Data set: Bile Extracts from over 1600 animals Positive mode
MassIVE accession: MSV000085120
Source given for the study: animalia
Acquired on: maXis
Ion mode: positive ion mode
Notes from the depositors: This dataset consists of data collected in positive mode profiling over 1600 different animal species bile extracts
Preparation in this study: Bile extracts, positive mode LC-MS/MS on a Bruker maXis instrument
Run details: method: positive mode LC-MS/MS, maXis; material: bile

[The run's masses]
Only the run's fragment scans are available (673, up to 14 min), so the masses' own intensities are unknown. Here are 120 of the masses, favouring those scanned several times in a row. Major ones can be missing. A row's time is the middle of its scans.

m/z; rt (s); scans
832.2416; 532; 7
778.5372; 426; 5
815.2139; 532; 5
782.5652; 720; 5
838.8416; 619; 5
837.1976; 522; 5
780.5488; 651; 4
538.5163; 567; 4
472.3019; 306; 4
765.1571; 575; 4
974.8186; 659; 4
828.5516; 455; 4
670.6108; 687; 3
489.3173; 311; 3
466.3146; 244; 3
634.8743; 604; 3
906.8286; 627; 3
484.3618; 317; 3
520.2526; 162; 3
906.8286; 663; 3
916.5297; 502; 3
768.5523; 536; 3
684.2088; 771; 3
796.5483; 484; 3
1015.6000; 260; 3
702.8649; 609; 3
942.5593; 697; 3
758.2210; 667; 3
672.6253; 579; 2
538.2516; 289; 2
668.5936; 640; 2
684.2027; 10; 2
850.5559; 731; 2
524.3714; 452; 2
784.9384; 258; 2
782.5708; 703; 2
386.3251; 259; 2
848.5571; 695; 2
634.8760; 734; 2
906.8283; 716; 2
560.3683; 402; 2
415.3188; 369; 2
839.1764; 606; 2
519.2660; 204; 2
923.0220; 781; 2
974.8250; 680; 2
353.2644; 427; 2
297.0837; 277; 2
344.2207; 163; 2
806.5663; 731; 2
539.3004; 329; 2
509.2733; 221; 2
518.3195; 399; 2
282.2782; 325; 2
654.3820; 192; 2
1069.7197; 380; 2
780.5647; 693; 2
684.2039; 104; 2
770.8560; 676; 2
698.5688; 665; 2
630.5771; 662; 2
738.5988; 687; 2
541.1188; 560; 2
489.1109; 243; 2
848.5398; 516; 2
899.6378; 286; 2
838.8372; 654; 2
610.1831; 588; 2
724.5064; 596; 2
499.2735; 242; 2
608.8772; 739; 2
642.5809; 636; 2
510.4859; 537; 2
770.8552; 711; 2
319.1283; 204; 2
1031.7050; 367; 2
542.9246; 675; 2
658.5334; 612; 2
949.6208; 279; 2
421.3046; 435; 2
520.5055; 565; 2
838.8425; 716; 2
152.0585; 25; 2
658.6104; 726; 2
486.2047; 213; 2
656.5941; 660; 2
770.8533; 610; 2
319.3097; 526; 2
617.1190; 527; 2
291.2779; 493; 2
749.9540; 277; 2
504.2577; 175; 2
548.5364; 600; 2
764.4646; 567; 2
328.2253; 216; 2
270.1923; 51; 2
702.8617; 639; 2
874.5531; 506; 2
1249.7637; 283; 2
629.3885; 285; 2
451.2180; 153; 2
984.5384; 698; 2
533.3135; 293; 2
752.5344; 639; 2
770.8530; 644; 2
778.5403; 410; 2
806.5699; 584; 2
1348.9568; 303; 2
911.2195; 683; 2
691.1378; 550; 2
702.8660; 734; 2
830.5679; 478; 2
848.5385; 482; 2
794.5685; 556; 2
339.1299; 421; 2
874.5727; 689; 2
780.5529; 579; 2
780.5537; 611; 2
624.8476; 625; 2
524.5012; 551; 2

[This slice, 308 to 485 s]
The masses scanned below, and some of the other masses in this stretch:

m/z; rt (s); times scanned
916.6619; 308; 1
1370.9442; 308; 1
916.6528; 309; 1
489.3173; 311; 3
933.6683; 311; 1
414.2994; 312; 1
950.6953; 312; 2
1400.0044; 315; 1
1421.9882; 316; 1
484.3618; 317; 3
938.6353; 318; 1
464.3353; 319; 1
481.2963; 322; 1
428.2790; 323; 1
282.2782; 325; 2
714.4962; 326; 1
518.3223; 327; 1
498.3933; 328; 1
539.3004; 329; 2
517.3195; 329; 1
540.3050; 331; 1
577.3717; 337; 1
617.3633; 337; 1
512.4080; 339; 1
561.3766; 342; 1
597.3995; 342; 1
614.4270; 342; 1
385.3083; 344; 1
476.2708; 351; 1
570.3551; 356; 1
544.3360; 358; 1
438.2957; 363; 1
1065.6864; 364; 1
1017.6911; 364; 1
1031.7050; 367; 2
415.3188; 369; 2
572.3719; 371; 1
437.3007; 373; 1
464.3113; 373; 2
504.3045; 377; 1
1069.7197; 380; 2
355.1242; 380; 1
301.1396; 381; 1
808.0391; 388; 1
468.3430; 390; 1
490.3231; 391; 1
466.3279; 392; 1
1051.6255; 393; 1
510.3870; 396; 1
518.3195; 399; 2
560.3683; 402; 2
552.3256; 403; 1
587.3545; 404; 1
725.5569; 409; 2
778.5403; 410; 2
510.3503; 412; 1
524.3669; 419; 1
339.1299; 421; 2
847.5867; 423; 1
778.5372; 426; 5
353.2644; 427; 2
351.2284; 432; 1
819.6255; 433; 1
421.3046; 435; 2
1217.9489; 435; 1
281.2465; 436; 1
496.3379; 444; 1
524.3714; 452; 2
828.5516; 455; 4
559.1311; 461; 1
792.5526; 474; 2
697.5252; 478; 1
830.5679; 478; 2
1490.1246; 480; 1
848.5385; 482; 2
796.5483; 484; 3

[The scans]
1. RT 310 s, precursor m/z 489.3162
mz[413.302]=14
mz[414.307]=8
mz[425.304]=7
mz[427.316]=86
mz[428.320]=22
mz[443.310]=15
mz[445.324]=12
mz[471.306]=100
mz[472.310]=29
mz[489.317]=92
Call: Ion C27H46NaO6+, likely [M+Na]+ of C27H46O6; structure open. (p = 0.97). Likely class: Steroids and steroid derivatives.
Candidates for C27H46O6 [M+Na]+, with the chance of each: CC(CCC(O)C(C)C(=O)O)C1CCC2C3C(O)CC4CC(O)CCC4(C)C3CC(O)C12C (0.07); CC(CCCC(C)(O)C(=O)O)C1CCC2C3C(O)CC4CC(O)CCC4(C)C3CC(O)C12C (0.05); not listed (0.88)
Peak assignments: 489.317 precursor; 471.306 C27H44NaO5+ (loss of H2O); 443.310 C26H44NaO4+ (loss of CH2O2); 427.316 C26H44NaO3+ (loss of CH2O3); 425.304 C26H42NaO3+ (loss of CH2O2 + H2O)

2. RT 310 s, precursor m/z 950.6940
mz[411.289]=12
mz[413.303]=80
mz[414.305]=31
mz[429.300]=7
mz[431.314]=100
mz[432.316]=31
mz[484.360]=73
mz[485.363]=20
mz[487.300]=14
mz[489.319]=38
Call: Elutes with scan 1, and the two masses fit one molecule, C27H46O6, as [M+Na]+ there and [2M+NH4]+ here. So this ion is probably C54H96NO12+.
Peak assignments: 487.300 C36H39O+; 431.314 C27H43O4+; 429.300 C27H41O4+; 413.303 C27H41O3+; 411.289 C27H39O3+

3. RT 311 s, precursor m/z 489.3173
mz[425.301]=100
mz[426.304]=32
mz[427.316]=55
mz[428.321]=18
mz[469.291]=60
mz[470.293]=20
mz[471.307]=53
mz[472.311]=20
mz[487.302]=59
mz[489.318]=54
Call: Ion C27H46NaO6+, likely [M+Na]+ of C27H46O6; structure open.

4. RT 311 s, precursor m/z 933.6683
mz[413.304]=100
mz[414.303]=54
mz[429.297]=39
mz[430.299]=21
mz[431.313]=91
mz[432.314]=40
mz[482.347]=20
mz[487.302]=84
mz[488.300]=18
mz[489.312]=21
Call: Appears at about the same time as scan 1, and together they fit one molecule, C27H46O6, as [M+Na]+ there and [2M+H]+ here. The ion is then C54H93O12+.
Peak assignments: 489.312 C36H41O+; 431.313 C27H43O4+; 429.297 C27H41O4+; 413.304 C27H41O3+

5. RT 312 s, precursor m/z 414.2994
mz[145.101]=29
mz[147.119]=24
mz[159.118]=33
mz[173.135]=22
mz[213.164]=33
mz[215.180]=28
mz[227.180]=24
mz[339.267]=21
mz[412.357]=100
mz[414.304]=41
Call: The ion is C26H40NO3+. (p = 1.00). Likely class: Steroids and steroid derivatives.
Peak assignments: 414.304 precursor; 339.267 C24H35O+ (loss of C2H5NO2); 227.180 C17H23+; 215.180 C16H23+; 213.164 C16H21+; 159.118 C12H15+; 145.101 C11H13+

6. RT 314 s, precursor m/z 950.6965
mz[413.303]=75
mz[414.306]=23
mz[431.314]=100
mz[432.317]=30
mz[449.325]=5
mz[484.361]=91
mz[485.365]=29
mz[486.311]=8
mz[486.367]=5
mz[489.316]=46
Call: Comes out with scan 1, and the two masses fit one molecule, C27H46O6, as [M+Na]+ there and [2M+NH4]+ here. So this ion is probably C54H96NO12+.
Peak assignments: 489.316 C36H41O+; 449.325 C27H45O5+; 431.314 C27H43O4+; 413.303 C27H41O3+

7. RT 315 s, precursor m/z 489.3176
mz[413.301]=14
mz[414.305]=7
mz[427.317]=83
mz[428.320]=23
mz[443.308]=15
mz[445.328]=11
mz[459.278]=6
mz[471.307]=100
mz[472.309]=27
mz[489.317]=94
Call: Ion C27H46NaO6+, likely [M+Na]+ of C27H46O6; structure open. (p = 0.98). Likely class: Steroids and steroid derivatives.
Candidates for C27H46O6 [M+Na]+, with the chance of each: CC(CCC(O)C(C)C(=O)O)C1CCC2C3C(O)CC4CC(O)CCC4(C)C3CC(O)C12C (0.07); CC(CCCC(C)(O)C(=O)O)C1CCC2C3C(O)CC4CC(O)CCC4(C)C3CC(O)C12C (0.05); not listed (0.88)
Peak assignments: 489.317 precursor; 471.307 C27H44NaO5+ (loss of H2O); 445.328 C26H46NaO4+ (loss of CO2); 427.317 C26H44NaO3+ (loss of CH2O3); 413.301 C25H42NaO3+ (loss of C2H4O3)

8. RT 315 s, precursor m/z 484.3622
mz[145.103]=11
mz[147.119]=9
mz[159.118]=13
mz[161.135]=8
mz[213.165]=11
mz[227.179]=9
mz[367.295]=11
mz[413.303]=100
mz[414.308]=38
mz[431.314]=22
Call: Ion C27H50NO6+, likely [M+NH4]+ of C27H46O6; structure open. (p = 0.72). Likely class: Steroids and steroid derivatives. A better scan would help confirm this.
Candidates for C27H46O6 [M+NH4]+, with the chance of each: CC(CCCC(CO)C(=O)O)C1CCC2C3C(O)CC4CC(O)CCC4(C)C3CC(O)C12C (0.14); CC(CCC(O)C(C)C(=O)O)C1CCC2C3C(O)CC4CC(O)CCC4(C)C3CC(O)C12C (0.10); CCC1C(O)C2C(CC(O)C3(C)C(C(C)CC(CO)C(=O)O)CCC23)C2(C)CCC(O)CC12 (0.08); CC(CCC(O)C(C)C1CCC2C3C(O)CC4CC(O)CCC4(C)C3CC(O)C12C)C(=O)O (0.05); COCCOC(=O)CCC(C)C1CCC2C3C(O)CC4CC(O)CCC4(C)C3CC(O)C12C (0.05); not listed (0.58)
Peak assignments: 431.314 C27H43O4+ (loss of 2 H2O + NH3); 413.303 C27H41O3+; 227.179 C17H23+; 213.165 C16H21+; 159.118 C12H15+

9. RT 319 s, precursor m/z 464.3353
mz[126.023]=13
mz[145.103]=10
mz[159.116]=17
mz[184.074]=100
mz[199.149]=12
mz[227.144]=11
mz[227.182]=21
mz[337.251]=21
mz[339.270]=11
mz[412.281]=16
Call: Formula: undetermined. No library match.

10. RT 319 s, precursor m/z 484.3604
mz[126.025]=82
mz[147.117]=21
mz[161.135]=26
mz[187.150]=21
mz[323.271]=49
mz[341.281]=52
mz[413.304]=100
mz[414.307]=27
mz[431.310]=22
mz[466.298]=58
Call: The ion is C27H50NO6+. A better scan would help confirm this.

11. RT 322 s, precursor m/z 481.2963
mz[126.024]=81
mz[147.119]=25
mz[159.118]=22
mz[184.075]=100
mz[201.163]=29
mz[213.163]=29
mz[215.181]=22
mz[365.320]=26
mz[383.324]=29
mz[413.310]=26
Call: Losses from the precursor: H3PO4 to 383.324. By mass alone: 159.118 C12H15+. Formula: undetermined. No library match.

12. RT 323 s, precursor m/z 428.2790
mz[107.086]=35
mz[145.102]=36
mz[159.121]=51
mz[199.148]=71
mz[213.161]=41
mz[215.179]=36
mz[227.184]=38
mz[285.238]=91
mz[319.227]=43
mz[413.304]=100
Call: Ion formula probably C26H38NO4+. This ion alone may not settle the call. Some main peaks are unassigned, so the spectrum may be mixed.

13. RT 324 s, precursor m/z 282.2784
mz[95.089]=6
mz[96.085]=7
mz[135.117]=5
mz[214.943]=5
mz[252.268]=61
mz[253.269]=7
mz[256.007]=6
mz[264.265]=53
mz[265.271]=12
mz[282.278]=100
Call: The ion is C18H36NO+. A better scan would help confirm this.

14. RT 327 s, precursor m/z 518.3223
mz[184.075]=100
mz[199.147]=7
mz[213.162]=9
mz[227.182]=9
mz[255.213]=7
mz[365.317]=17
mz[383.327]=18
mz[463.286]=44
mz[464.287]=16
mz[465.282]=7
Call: A weak lead: LPC 18:3, C26H48NO7P, [M+H]+. (p = 0.60).
Peak assignments: 365.317 C20H46O3P+; 255.213 C19H27+; 213.162 C16H21+; 199.147 C15H19+

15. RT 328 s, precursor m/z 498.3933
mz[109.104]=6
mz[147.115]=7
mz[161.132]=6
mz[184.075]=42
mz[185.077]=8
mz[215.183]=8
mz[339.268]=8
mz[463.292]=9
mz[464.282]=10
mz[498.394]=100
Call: Formula: undetermined. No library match.

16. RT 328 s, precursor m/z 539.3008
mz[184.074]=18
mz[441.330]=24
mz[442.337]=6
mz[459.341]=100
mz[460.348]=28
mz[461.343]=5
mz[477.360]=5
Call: Ion C27H48NaO7S+, likely [M+Na]+ of C27H48O7S; structure open. (p = 0.97). Likely class: Steroids and steroid derivatives.
Peak assignments: 459.341 C27H48NaO4+ (loss of SO3)

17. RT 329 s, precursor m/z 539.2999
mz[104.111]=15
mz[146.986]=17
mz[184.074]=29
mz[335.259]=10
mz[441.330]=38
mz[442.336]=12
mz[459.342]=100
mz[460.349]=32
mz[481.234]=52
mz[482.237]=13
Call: Ion C27H48NaO7S+, likely [M+Na]+ of C27H48O7S; structure open.

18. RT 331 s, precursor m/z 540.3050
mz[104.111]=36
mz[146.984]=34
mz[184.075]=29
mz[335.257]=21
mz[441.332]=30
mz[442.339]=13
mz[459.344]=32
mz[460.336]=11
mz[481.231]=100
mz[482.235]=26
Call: Appears at about the same time as scan 14, and together they fit one molecule, C26H48NO7P, as [M+H]+ there and [M+Na]+ here. So this ion is probably C26H48NNaO7P+.
Peak assignments: 481.231 C23H39NaO7P+ (loss of C3H9N); 146.984 C4H4O4P+

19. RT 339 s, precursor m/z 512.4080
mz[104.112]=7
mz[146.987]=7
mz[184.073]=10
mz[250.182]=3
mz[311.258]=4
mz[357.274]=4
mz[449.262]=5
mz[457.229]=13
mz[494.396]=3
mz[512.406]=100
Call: Formula: undetermined. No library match.

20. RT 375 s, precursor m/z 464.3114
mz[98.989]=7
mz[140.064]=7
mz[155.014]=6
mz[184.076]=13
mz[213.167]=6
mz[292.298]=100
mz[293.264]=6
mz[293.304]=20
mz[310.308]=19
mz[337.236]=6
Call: The ion is C23H47NO6P+. (p = 0.91). Likely class: Glycerophospholipids.
Peak assignments: 310.308 C20H40NO+; 292.298 C20H38N+; 184.076 C12H10NO+

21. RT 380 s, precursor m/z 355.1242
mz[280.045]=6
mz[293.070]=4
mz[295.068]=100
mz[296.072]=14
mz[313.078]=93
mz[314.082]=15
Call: Ion C17H18F3N2O3+, likely [M+H]+ of C17H17F3N2O3; structure open. (p = 0.97). Likely class: Benzene and substituted derivatives.
Peak assignments: 313.078 C14H12F3N2O3+ (loss of C3H6); 295.068 C14H10F3N2O2+ (loss of C3H8O)

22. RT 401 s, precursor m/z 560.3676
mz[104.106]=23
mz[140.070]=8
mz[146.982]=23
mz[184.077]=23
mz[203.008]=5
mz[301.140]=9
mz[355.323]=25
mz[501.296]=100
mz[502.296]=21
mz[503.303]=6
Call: Ion C27H56NNaO7P+, likely [M+Na]+ of C27H56NO7P; structure open. (p = 0.94). Likely class: Glycerophospholipids.
Peak assignments: 501.296 C24H47NaO7P+ (loss of C3H9N); 355.323 C22H43O3+; 203.008 C5H9NaO5P+; 184.077 C12H10NO+; 146.982 C2H5NaO4P+; 140.070 C7H10NO2+; 104.106 C5H14NO+

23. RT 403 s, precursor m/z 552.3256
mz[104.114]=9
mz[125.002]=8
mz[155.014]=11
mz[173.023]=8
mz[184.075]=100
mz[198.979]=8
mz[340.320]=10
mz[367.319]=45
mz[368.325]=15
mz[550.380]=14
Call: A weak lead: LPS 20:1, C26H50NO9P, [M+H]+. (p = 0.59).
Peak assignments: 367.319 C23H43O3+; 340.320 C21H42NO2+; 198.979 C7H4O5P+

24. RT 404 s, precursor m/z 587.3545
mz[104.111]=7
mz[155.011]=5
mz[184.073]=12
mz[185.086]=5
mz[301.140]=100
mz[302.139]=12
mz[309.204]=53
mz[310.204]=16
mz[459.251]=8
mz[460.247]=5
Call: The ion is C34H51O8+. A better scan would help confirm this.

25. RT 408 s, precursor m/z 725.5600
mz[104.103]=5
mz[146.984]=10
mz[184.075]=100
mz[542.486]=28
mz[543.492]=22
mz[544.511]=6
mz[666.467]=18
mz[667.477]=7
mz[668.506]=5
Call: A weak lead: SM 36:4;O2, C41H77N2O6P, [M+H]+. (p = 0.59).
Peak assignments: 668.506 C38H71NO6P+ (loss of C3H7N); 667.477 C37H68N2O6P+ (loss of C4H10); 544.511 C36H66NO2+; 146.984 C4H4O4P+

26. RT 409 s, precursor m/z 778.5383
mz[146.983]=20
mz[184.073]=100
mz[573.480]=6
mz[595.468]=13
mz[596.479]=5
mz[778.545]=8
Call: Lipid PC 36:6 (C44H76NO8P, [M+H]+); chains and positions are not fixed. (p = 0.97).
Peak assignments: 778.545 precursor; 184.073 C5H15NO4P+

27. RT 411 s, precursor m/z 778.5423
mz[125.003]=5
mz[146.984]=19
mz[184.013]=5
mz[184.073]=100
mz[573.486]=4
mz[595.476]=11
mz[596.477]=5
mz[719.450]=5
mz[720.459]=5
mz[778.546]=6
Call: Lipid PC 36:6 (C44H76NO8P, [M+H]+); chains and positions are not fixed. (p = 0.95).
Peak assignments: 778.546 precursor; 720.459 C40H67NO8P+ (loss of C4H10); 573.486 C37H65O4+; 184.073 C5H15NO4P+; 146.984 C4H4O4P+

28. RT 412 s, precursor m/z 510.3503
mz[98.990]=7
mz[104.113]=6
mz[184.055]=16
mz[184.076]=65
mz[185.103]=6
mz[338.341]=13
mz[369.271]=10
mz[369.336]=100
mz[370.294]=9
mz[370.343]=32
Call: Ion formula probably C25H53NO7P+. (p = 0.88). Likely class: Glycerophospholipids. A better scan would help confirm this.
Peak assignments: 370.294 C21H40NO4+; 369.336 C23H45O3+; 338.341 C22H44NO+; 184.076 C12H10NO+

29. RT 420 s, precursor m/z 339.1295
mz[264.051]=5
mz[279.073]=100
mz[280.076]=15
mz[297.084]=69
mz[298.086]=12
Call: Ion formula probably C17H18F3N2O2+. (p = 0.65).
Candidates for C17H17F3N2O2 [M+H]+, with the chance of each: Cc1c(Nc2ncccc2C(=O)OC(C)C)cccc1C(F)(F)F (0.41); not listed (0.59)
Peak assignments: 297.084 C14H12F3N2O2+ (loss of C3H6); 279.073 C14H10F3N2O+ (loss of C3H8O)

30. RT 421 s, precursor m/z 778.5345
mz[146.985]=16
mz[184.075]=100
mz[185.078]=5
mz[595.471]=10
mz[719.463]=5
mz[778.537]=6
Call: Lipid PC 36:6 (C44H76NO8P, [M+H]+); chains and positions are not fixed. (p = 0.98).
Peak assignments: 778.537 precursor; 719.463 C41H68O8P+ (loss of C3H9N); 146.985 C4H4O4P+

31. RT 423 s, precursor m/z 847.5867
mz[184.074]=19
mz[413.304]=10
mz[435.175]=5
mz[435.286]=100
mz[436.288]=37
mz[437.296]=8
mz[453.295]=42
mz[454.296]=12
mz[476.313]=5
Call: The ion is C54H80NaO6+. (p = 0.98).
Peak assignments: 453.295 C27H42NaO4+; 435.286 C27H40NaO3+

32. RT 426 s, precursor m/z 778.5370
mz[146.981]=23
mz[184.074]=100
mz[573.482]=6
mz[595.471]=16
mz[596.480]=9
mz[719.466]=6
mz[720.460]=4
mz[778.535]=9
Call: Lipid PC 36:6 (C44H76NO8P, [M+H]+); chains and positions are not fixed. (p = 0.98).
Peak assignments: 778.535 precursor; 720.460 C40H67NO8P+ (loss of C4H10); 719.466 C41H68O8P+ (loss of C3H9N)

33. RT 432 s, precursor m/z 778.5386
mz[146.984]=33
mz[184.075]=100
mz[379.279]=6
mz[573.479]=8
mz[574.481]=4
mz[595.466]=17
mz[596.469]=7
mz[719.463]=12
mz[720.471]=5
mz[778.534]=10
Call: Lipid PC 36:6 (C44H76NO8P, [M+H]+); chains and positions are not fixed. (p = 0.97).
Peak assignments: 778.534 precursor; 719.463 C41H68O8P+ (loss of C3H9N); 574.481 C36H64NO4+; 146.984 C4H4O4P+

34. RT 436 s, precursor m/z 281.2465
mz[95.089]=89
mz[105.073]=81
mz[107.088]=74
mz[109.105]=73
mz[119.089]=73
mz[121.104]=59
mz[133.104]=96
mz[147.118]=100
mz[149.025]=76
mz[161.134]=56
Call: The ion is C18H33O2+. A better scan would help confirm this. Some main peaks are unassigned, so the spectrum may be mixed.

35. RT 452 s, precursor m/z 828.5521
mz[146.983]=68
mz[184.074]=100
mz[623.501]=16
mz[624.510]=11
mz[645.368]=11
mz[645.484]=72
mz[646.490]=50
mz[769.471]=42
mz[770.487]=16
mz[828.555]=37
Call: The ion is C46H80NNaO8P+. (p = 0.98). Likely class: Glycerophospholipids.
Peak assignments: 828.555 precursor; 146.983 C4H4O4P+

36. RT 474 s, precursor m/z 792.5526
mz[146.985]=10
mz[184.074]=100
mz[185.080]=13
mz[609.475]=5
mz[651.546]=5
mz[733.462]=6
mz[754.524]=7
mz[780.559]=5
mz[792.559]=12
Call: Ion C45H79NO8P+, likely [M+H]+ of C45H78NO8P; structure open. (p = 0.80). Likely class: Glycerophospholipids.
Peak assignments: 792.559 precursor; 651.546 C40H76O4P+; 146.985 C4H4O4P+

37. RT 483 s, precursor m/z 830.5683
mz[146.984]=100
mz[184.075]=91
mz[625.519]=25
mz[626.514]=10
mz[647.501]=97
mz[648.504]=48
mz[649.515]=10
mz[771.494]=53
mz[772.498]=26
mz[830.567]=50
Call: The ion is C46H82NNaO8P+. (p = 0.94). Likely class: Glycerophospholipids.
Peak assignments: 830.567 precursor; 771.494 C43H73NaO8P+ (loss of C3H9N); 146.984 C4H4O4P+

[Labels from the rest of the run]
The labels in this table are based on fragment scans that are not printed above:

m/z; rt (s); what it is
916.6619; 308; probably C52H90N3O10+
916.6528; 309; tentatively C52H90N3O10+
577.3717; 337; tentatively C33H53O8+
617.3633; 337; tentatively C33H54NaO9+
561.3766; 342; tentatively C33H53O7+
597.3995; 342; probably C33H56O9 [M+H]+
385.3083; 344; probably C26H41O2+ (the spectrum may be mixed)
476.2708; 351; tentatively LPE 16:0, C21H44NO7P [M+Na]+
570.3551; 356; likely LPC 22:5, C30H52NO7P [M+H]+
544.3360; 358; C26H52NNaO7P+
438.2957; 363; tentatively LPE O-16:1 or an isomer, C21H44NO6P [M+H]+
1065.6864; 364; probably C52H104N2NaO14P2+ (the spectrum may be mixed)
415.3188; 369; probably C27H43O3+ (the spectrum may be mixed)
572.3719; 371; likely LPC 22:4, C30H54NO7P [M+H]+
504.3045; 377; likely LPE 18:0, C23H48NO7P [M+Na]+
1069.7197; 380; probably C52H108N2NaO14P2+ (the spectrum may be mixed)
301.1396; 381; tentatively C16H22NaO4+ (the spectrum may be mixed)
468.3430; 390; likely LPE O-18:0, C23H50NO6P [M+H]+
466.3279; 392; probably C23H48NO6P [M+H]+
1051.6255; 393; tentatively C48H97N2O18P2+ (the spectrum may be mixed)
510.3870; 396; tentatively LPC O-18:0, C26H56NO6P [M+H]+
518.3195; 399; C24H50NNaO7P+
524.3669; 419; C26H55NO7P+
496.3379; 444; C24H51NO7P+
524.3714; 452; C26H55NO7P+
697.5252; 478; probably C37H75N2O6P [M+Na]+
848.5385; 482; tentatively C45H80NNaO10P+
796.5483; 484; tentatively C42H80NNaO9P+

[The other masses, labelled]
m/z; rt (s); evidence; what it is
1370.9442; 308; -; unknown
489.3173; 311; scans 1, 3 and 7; probably C27H46O6 [M+Na]+
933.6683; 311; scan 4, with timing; probably [2M+H]+ of the molecule that gives 489.3173 (C27H46O6)
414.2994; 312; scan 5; C26H40NO3+
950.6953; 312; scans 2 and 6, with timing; probably [2M+NH4]+ of the molecule that gives 489.3173 (C27H46O6)
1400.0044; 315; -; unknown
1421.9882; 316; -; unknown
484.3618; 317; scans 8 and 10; probably C27H46O6 [M+NH4]+
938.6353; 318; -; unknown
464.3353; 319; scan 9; unknown
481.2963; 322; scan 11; unknown
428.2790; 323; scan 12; tentatively C26H38NO4+ (the spectrum may be mixed)
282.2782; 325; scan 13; probably C18H36NO+
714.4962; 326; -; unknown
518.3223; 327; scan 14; tentatively LPC 18:3, C26H48NO7P [M+H]+
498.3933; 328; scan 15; unknown
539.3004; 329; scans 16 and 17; probably C27H48O7S [M+Na]+
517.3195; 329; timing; probably [M+H]+ of the molecule that gives 539.3004 (C27H48O7S)
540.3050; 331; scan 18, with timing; probably [M+Na]+ of the molecule that gives 518.3223 (tentatively LPC 18:3)
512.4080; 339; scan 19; unknown
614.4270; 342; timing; probably [M+NH4]+ of the molecule that gives 597.3995 (C33H56O9)
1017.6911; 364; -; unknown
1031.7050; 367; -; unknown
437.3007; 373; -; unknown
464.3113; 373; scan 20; C23H47NO6P+
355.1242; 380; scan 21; probably C17H17F3N2O3 [M+H]+
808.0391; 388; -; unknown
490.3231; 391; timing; probably [M+Na]+ of the molecule that gives 468.3430 (likely LPE O-18:0)
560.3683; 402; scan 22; probably C27H56NO7P [M+Na]+
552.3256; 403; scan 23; tentatively LPS 20:1, C26H50NO9P [M+H]+
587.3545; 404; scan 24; probably C34H51O8+
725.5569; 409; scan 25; tentatively SM 36:4;O2, C41H77N2O6P [M+H]+
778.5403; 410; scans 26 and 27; PC 36:6, C44H76NO8P [M+H]+
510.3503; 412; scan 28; tentatively C25H53NO7P+
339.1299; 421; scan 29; tentatively C17H18F3N2O2+
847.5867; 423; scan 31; C54H80NaO6+
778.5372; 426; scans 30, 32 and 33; PC 36:6, C44H76NO8P [M+H]+
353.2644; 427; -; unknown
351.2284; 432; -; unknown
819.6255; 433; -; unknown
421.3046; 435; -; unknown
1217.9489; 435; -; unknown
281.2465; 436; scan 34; probably C18H33O2+ (the spectrum may be mixed)
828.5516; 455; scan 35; C46H80NNaO8P+
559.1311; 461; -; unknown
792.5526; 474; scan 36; probably C45H78NO8P [M+H]+
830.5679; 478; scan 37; C46H82NNaO8P+
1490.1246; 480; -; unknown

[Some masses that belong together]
- At 311 s, 3 masses probably come from one molecule, C27H46O6: 489.3173 [M+Na]+, 933.6683 [2M+H]+ and 950.6953 [2M+NH4]+.
- At 327 s, 2 masses probably come from one molecule, tentatively LPC 18:3 (C26H48NO7P): 518.3223 [M+H]+ and 540.3050 [M+Na]+.
- At 329 s, 2 masses probably come from one molecule, C27H48O7S: 539.3004 [M+Na]+ and 517.3195 [M+H]+.
- At 342 s, 2 masses probably come from one molecule, C33H56O9: 597.3995 [M+H]+ and 614.4270 [M+NH4]+.
- At 390 s, 2 masses probably come from one molecule, likely LPE O-18:0 (C23H50NO6P): 468.3430 [M+H]+ and 490.3231 [M+Na]+.